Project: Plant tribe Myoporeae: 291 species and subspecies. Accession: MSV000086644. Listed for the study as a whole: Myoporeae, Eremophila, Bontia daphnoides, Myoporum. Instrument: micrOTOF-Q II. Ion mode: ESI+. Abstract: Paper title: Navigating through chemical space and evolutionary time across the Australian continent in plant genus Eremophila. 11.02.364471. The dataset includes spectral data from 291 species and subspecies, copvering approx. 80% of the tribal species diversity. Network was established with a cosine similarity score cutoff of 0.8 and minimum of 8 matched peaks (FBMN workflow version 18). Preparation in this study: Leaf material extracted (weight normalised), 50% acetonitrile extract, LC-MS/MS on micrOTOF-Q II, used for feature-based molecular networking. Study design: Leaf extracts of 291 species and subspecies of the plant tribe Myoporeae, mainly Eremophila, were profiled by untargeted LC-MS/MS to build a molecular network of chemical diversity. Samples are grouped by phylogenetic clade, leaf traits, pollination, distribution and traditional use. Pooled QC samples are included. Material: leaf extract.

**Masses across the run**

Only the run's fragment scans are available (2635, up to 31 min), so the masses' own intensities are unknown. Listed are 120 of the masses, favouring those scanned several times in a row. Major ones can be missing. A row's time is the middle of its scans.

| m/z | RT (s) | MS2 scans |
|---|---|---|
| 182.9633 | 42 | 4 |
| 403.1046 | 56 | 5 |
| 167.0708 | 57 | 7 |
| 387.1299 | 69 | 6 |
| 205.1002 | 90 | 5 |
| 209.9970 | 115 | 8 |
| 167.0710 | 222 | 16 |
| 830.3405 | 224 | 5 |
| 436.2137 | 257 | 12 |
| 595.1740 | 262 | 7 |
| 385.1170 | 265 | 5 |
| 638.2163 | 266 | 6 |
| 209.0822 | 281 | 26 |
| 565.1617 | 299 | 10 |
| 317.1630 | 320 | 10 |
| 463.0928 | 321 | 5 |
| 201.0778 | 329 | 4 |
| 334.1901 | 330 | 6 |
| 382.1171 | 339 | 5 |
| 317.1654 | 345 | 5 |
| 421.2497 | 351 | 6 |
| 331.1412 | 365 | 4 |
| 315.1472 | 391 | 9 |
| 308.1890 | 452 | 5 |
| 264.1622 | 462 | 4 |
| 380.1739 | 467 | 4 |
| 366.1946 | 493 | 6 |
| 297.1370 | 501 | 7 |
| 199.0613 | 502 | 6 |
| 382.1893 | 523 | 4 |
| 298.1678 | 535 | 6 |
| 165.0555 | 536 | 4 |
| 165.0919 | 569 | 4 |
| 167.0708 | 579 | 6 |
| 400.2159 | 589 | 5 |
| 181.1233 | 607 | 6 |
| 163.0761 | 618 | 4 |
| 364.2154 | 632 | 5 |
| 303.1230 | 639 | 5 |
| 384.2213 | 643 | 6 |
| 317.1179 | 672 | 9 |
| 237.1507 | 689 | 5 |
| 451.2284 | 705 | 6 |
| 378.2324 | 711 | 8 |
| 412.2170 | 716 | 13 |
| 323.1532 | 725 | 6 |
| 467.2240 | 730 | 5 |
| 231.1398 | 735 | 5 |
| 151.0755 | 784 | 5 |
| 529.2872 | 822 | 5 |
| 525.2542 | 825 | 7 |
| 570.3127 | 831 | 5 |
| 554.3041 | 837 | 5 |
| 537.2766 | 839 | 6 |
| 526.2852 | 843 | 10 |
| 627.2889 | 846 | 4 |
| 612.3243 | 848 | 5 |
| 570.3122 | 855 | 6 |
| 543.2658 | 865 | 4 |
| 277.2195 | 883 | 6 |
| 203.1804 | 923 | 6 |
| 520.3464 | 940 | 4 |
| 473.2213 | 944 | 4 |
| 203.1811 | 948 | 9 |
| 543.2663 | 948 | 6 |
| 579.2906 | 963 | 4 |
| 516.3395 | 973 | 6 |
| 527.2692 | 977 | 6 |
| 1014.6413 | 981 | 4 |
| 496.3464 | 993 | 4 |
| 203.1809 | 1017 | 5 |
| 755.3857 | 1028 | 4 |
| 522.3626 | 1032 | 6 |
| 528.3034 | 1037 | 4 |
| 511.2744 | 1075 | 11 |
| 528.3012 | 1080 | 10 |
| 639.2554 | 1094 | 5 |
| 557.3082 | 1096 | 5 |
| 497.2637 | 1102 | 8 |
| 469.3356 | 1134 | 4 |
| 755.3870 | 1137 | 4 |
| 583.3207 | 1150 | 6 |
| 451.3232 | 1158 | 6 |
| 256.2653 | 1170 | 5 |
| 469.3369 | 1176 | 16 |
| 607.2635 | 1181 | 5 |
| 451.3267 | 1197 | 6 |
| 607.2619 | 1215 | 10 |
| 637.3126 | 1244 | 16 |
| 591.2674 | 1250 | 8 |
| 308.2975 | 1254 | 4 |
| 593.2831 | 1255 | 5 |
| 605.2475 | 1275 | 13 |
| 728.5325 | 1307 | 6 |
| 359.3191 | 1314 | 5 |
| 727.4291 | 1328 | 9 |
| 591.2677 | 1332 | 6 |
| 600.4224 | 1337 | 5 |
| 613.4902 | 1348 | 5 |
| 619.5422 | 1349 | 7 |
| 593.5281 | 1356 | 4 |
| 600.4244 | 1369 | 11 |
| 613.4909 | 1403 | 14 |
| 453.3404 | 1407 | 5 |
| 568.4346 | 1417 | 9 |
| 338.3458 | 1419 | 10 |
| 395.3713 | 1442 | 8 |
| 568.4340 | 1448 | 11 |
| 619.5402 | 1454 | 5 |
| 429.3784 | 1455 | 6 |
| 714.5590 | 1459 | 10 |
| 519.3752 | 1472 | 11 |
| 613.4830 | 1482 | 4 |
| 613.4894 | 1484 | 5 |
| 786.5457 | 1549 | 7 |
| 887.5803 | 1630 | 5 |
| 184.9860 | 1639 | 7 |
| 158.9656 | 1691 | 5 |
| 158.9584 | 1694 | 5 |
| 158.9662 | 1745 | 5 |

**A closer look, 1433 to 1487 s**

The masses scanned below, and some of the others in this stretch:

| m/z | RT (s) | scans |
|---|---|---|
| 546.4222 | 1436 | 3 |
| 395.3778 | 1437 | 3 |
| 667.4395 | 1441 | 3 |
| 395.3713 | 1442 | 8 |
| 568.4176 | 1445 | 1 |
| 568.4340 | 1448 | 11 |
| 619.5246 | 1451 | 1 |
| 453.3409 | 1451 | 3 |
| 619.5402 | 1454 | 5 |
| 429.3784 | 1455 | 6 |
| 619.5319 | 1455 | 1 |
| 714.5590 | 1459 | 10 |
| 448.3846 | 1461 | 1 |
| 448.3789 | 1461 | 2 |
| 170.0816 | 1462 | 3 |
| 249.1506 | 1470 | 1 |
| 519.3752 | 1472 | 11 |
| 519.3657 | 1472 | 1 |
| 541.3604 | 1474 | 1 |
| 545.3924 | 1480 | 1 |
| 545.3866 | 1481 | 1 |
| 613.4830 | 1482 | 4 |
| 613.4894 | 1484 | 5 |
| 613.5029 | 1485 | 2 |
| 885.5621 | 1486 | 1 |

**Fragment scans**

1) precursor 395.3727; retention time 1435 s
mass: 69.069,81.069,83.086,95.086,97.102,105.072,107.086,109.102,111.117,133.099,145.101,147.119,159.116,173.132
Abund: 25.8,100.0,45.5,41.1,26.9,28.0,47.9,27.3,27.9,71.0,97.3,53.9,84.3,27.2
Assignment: C29H47+; most likely C29H50O2 as [M+H-2H2O]+. No structure assigned. Confidence 0.80. Likely class: Steroids and steroid derivatives. A better scan would help confirm this.
Fragment ions:
m/z 69.069 C5H9+
m/z 81.069 C6H9+
m/z 83.086 C6H11+
m/z 95.086 C7H11+
m/z 97.102 C7H13+
m/z 107.086 C8H11+
m/z 109.102 C8H13+
m/z 111.117 C8H15+
m/z 145.101 C11H13+
m/z 159.116 C12H15+
m/z 173.132 C13H17+

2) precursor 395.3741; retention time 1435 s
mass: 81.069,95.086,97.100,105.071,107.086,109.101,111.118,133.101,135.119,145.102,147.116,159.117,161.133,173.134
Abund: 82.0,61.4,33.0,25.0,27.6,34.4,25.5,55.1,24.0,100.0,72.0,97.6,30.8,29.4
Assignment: C29H47+; most likely C29H50O2 as [M+H-2H2O]+. No structure assigned. Confidence 0.85.
Fragment ions:
m/z 81.069 C6H9+
m/z 95.086 C7H11+
m/z 97.100 C7H13+
m/z 105.071 C8H9+
m/z 107.086 C8H11+
m/z 109.101 C8H13+
m/z 111.118 C8H15+
m/z 133.101 C10H13+
m/z 145.102 C11H13+
m/z 147.116 C11H15+
m/z 159.117 C12H15+
m/z 161.133 C12H17+

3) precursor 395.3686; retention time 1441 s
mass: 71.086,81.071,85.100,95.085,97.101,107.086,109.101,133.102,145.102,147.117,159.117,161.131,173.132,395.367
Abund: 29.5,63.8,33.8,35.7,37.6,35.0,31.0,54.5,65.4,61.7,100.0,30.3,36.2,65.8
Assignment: C29H47+; most likely C29H50O2 as [M+H-2H2O]+. No structure assigned. Confidence 0.85. Likely class: Steroids and steroid derivatives.
Fragment ions:
m/z 71.086 C5H11+
m/z 81.071 C6H9+
m/z 85.100 C6H13+
m/z 95.085 C7H11+
m/z 97.101 C7H13+
m/z 107.086 C8H11+
m/z 109.101 C8H13+
m/z 133.102 C10H13+
m/z 145.102 C11H13+
m/z 147.117 C11H15+
m/z 159.117 C12H15+
m/z 161.131 C12H17+
m/z 173.132 C13H17+
m/z 395.367 C29H47+ precursor

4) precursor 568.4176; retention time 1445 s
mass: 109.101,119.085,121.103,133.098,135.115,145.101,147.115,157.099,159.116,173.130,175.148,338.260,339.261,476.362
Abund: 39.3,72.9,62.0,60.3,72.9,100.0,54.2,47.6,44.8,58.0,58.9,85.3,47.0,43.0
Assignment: Low-mass fragments fit 145.101 C11H13+. Formula: undetermined. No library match.

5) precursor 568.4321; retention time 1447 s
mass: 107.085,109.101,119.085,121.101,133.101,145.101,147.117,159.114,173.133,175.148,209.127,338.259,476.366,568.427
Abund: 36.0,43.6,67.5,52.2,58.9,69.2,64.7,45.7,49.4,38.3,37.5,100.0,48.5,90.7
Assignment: Low-mass fragments fit 173.133 C13H17+, 147.117 C11H15+, 145.101 C11H13+, 121.101 C9H13+. Formula: undetermined. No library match.

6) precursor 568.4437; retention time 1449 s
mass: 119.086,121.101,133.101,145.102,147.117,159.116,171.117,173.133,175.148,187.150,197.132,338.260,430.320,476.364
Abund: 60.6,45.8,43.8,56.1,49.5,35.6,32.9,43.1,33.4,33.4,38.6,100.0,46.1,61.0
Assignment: Low-mass fragments fit 171.117 C13H15+, 147.117 C11H15+, 121.101 C9H13+, 119.086 C9H11+. Formula: undetermined. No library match.

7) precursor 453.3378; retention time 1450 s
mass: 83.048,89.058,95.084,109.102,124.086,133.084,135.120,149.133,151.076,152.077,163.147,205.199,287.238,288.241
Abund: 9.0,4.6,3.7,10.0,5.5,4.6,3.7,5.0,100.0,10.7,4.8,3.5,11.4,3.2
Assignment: Tentative composition C30H45O3+. Confidence 0.76.
Fragment ions:
m/z 83.048 C5H7O+
m/z 109.102 C8H13+
m/z 149.133 C11H17+
m/z 151.076 C9H11O2+
m/z 163.147 C12H19+
m/z 287.238 C20H31O+
Possible structures for C30H44O3 [M+H]+ (probability):
CC(=O)Oc1cc2c(c(C)c1C)OC(C)(CCC=C(C)CCC=C(C)CCC=C(C)C)CC2 0.09
CC(=O)Oc1cc(C)c2c(c1C)CCC(C)(CCC=C(C)CCC=C(C)CCC=C(C)C)O2 0.05
other 0.86

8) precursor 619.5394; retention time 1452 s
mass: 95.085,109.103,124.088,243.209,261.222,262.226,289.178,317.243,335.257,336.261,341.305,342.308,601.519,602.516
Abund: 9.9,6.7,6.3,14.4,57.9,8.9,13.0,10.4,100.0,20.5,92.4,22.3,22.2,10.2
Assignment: C39H71O5+; most likely C39H70O5 as [M+H]+. No structure assigned. Confidence 0.96. Likely class: Glycerolipids.
Fragment ions:
m/z 95.085 C7H11+
m/z 243.209 C18H27+
m/z 261.222 C18H29O+
m/z 289.178 C18H25O3+
m/z 335.257 C21H35O3+
m/z 341.305 C21H41O3+
m/z 601.519 C39H69O4+ loss of H2O

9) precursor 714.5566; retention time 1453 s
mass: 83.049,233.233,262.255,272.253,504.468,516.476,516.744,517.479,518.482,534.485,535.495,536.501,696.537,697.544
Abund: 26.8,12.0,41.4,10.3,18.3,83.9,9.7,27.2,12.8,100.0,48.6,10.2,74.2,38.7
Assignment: A weak lead: HexCer 34:2;O3, C40H75NO9, [M+H]+. A better scan would help confirm this. Confidence 0.61.
Fragment ions:
m/z 83.049 C5H7O+
m/z 262.255 C18H32N+
m/z 516.476 C34H62NO2+
m/z 534.485 C34H64NO3+
m/z 696.537 C40H74NO8+ loss of H2O

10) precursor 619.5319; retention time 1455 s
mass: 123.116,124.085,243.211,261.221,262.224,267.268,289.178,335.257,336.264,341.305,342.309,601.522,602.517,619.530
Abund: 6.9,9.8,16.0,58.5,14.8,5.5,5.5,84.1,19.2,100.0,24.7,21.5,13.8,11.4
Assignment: C39H71O5+; most likely C39H70O5 as [M+H]+. No structure assigned. Confidence 0.97. Likely class: Glycerolipids.
Fragment ions:
m/z 123.116 C9H15+
m/z 243.211 C18H27+
m/z 261.221 C18H29O+
m/z 267.268 C18H35O+
m/z 289.178 C18H25O3+
m/z 335.257 C21H35O3+
m/z 341.305 C21H41O3+
m/z 601.522 C39H69O4+ loss of H2O
m/z 619.530 C39H71O5+ precursor

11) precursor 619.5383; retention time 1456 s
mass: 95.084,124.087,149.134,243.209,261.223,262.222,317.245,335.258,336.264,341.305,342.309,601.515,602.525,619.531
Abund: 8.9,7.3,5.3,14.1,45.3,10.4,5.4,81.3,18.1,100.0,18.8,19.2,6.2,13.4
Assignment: C39H71O5+; most likely C39H70O5 as [M+H]+. No structure assigned. Confidence 0.98. Likely class: Glycerolipids.
Fragment ions:
m/z 95.084 C7H11+
m/z 243.209 C18H27+
m/z 261.223 C18H29O+
m/z 317.245 C21H33O2+
m/z 335.258 C21H35O3+
m/z 341.305 C21H41O3+
m/z 601.515 C39H69O4+ loss of H2O
m/z 619.531 C39H71O5+ precursor

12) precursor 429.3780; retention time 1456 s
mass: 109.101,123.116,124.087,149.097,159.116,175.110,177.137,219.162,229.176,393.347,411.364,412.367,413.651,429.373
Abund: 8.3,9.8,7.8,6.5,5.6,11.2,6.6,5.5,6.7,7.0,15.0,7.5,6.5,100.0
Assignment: The ion is C29H49O2+. A better scan would help confirm this.

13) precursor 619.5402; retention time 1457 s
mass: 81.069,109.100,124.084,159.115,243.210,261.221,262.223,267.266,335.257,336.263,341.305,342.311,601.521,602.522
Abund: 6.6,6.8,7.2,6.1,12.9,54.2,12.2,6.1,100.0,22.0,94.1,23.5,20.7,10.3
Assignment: C39H71O5+; most likely C39H70O5 as [M+H]+. No structure assigned. Confidence 0.98. Likely class: Glycerolipids.
Fragment ions:
m/z 81.069 C6H9+
m/z 109.100 C8H13+
m/z 159.115 C12H15+
m/z 243.210 C18H27+
m/z 261.221 C18H29O+
m/z 267.266 C18H35O+
m/z 335.257 C21H35O3+
m/z 341.305 C21H41O3+
m/z 601.521 C39H69O4+ loss of H2O

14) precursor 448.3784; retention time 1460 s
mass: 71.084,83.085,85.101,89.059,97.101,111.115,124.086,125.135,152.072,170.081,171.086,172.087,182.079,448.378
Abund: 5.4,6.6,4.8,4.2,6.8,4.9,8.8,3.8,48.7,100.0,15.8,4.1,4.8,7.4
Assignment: The ion is C28H50NO3+. Confidence 0.95.
Fragment ions:
m/z 71.084 C5H11+
m/z 83.085 C6H11+
m/z 85.101 C6H13+
m/z 97.101 C7H13+
m/z 152.072 C8H10NO2+
m/z 170.081 C8H12NO3+
m/z 448.378 C28H50NO3+ precursor

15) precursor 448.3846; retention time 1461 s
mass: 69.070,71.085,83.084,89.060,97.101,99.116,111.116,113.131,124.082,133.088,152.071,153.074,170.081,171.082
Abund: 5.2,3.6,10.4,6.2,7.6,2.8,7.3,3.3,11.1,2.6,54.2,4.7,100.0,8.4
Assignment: The ion is C28H50NO3+. Confidence 0.95.
Fragment ions:
m/z 69.070 C5H9+
m/z 83.084 C6H11+
m/z 97.101 C7H13+
m/z 111.116 C8H15+
m/z 152.071 C8H10NO2+
m/z 170.081 C8H12NO3+

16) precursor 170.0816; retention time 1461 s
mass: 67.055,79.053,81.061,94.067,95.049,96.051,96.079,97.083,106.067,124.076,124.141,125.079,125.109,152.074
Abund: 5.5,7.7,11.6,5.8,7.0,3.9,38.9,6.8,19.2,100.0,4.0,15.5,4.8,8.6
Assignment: The ion is C8H12NO3+. A better scan would help confirm this. Confidence 0.97.
Fragment ions:
m/z 67.055 C5H7+
m/z 79.053 C6H7+ loss of C2H5NO3
m/z 95.049 C6H7O+ loss of C2H5NO2
m/z 96.079 C6H10N+ loss of C2H2O3
m/z 124.076 C7H10NO+ loss of CH2O2

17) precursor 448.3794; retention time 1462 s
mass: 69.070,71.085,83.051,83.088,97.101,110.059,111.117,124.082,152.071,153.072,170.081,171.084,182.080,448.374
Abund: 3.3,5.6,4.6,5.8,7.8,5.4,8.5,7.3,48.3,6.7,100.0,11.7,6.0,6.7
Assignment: The ion is C28H50NO3+. Confidence 0.95.
Fragment ions:
m/z 71.085 C5H11+
m/z 97.101 C7H13+
m/z 110.059 C6H8NO+
m/z 111.117 C8H15+
m/z 152.071 C8H10NO2+
m/z 170.081 C8H12NO3+
m/z 182.080 C9H12NO3+
m/z 448.374 C28H50NO3+ precursor

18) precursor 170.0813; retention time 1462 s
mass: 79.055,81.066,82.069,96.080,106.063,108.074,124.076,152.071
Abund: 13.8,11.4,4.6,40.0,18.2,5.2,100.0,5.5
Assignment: The ion is C8H12NO3+. Confidence 1.00.
Fragment ions:
m/z 79.055 C6H7+ loss of C2H5NO3
m/z 96.080 C6H10N+ loss of C2H2O3
m/z 124.076 C7H10NO+ loss of CH2O2
m/z 152.071 C8H10NO2+ loss of H2O

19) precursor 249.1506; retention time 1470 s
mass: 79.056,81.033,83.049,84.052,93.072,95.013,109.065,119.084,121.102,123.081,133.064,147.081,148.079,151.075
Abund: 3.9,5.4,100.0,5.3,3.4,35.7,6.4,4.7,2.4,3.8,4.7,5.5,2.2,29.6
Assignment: C15H21O3+; most likely C15H20O3 as [M+H]+. No structure assigned. Confidence 0.93.
Fragment ions:
m/z 81.033 C5H5O+
m/z 83.049 C5H7O+
m/z 95.013 C5H3O2+
m/z 109.065 C7H9O+
m/z 119.084 C9H11+
m/z 133.064 C9H9O+
m/z 147.081 C10H11O+
m/z 151.075 C9H11O2+ loss of C6H10O
Possible structures for C15H20O3 [M+H]+ (probability):
Dehydrongaione, CC(C)=CC(=O)CC1(C)CCC(c2ccoc2)O1 0.24
1-(furan-3-yl)-4,8-dimethylnon-7-ene-1,6-dione, CC(C)=CC(=O)CC(C)CCC(=O)c1ccoc1 0.08
CC(C)=CC(=O)C1C(C)CCC1(O)c1ccoc1 0.07
other 0.61

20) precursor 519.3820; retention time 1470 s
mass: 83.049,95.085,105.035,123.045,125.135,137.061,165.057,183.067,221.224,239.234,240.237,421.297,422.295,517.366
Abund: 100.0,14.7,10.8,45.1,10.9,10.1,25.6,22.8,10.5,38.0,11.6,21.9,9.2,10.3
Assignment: Formula: undetermined. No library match.

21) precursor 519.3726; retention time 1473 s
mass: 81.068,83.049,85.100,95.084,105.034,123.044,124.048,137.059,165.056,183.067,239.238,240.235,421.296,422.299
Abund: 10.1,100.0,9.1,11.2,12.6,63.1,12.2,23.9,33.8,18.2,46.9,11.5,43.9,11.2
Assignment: Low-mass fragments fit 85.100 C6H13+. Formula: undetermined. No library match.

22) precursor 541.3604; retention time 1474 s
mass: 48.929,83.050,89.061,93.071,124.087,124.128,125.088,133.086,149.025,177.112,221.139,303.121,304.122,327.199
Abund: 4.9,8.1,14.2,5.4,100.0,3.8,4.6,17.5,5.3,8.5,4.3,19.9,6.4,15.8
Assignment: Low-mass fragments fit 93.071 C7H9+, 89.061 C4H9O2+, 83.050 C5H7O+. Formula: undetermined. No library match.

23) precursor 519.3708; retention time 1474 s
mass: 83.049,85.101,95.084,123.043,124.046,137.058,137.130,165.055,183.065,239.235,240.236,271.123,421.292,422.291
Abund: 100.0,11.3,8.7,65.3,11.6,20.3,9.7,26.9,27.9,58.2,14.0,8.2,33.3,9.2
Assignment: Low-mass fragments fit 85.101 C6H13+. Formula: undetermined. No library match.

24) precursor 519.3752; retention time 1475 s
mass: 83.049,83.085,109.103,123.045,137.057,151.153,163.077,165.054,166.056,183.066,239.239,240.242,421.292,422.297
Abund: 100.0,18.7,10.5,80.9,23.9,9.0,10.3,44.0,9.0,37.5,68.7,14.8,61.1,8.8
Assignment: Low-mass fragments fit 83.085 C6H11+. Formula: undetermined. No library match.

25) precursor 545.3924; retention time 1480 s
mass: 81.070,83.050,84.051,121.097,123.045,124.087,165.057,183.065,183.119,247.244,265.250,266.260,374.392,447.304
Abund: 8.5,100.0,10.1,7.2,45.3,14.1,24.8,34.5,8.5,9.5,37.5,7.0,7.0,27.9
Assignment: Low-mass fragments fit 81.070 C6H9+. Formula: undetermined. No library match.

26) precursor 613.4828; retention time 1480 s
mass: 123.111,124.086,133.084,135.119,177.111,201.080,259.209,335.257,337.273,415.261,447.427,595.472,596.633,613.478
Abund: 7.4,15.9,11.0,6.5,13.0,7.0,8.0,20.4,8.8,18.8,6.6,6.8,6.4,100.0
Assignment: Tentative composition C39H65O5+. A better scan would help confirm this.

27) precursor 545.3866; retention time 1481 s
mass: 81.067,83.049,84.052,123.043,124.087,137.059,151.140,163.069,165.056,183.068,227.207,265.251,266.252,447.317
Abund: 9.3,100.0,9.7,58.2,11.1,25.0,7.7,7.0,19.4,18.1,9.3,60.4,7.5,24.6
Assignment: Formula: undetermined. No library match.

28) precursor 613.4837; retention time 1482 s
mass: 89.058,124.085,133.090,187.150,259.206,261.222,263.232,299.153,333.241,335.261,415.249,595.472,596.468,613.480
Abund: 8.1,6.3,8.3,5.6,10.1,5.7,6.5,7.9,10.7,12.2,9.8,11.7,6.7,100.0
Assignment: Tentative composition C39H65O5+. A better scan would help confirm this.

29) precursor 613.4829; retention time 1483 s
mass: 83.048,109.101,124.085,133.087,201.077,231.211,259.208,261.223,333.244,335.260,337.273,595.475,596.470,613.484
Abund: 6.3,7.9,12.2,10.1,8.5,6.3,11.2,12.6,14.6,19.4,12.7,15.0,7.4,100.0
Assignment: Tentative composition C39H65O5+. Confidence 0.56.
Fragment ions:
m/z 83.048 C5H7O+
m/z 109.101 C8H13+
m/z 201.077 C9H13O5+
m/z 231.211 C17H27+
m/z 261.223 C18H29O+
m/z 333.244 C21H33O3+
m/z 335.260 C21H35O3+
m/z 337.273 C21H37O3+
m/z 595.475 C39H63O4+ loss of H2O
m/z 613.484 C39H65O5+ precursor

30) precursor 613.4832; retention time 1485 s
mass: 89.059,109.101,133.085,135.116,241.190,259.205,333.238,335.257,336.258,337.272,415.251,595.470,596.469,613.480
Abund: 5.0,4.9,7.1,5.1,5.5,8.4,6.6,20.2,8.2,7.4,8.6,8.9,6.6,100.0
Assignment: C39H65O5+; most likely C39H64O5 as [M+H]+. No structure assigned. Confidence 0.74.
Fragment ions:
m/z 109.101 C8H13+
m/z 135.116 C10H15+
m/z 259.205 C18H27O+
m/z 333.238 C21H33O3+
m/z 335.257 C21H35O3+
m/z 337.272 C21H37O3+
m/z 415.251 C25H35O5+
m/z 595.470 C39H63O4+ loss of H2O
m/z 613.480 C39H65O5+ precursor

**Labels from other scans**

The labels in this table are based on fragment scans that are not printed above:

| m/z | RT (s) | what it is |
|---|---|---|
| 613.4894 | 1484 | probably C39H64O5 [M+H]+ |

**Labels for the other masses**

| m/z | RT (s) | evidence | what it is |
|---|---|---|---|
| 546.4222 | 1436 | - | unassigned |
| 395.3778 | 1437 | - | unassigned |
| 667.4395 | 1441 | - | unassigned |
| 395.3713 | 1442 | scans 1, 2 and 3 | probably C29H50O2 [M+H-2H2O]+ |
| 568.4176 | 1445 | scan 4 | unassigned |
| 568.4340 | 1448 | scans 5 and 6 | unassigned |
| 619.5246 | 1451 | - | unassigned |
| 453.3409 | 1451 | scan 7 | tentatively C30H45O3+ |
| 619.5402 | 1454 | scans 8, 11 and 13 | probably C39H70O5 [M+H]+ |
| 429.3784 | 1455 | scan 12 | probably C29H49O2+ |
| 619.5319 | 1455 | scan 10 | probably C39H70O5 [M+H]+ |
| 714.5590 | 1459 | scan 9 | tentatively HexCer 34:2;O3, C40H75NO9 [M+H]+ |
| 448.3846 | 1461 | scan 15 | C28H50NO3+ |
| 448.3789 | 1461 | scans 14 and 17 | C28H50NO3+ |
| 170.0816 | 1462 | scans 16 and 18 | probably C8H12NO3+ |
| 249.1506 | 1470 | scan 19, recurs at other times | probably C15H20O3 [M+H]+ (perhaps background, or a peak's tail) |
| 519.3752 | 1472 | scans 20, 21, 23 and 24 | unassigned |
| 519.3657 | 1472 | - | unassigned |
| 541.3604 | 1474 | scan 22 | unassigned |
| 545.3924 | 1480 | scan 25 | unassigned |
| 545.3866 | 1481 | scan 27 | unassigned |
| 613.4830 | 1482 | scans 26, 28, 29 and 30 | probably C39H64O5 [M+H]+ |
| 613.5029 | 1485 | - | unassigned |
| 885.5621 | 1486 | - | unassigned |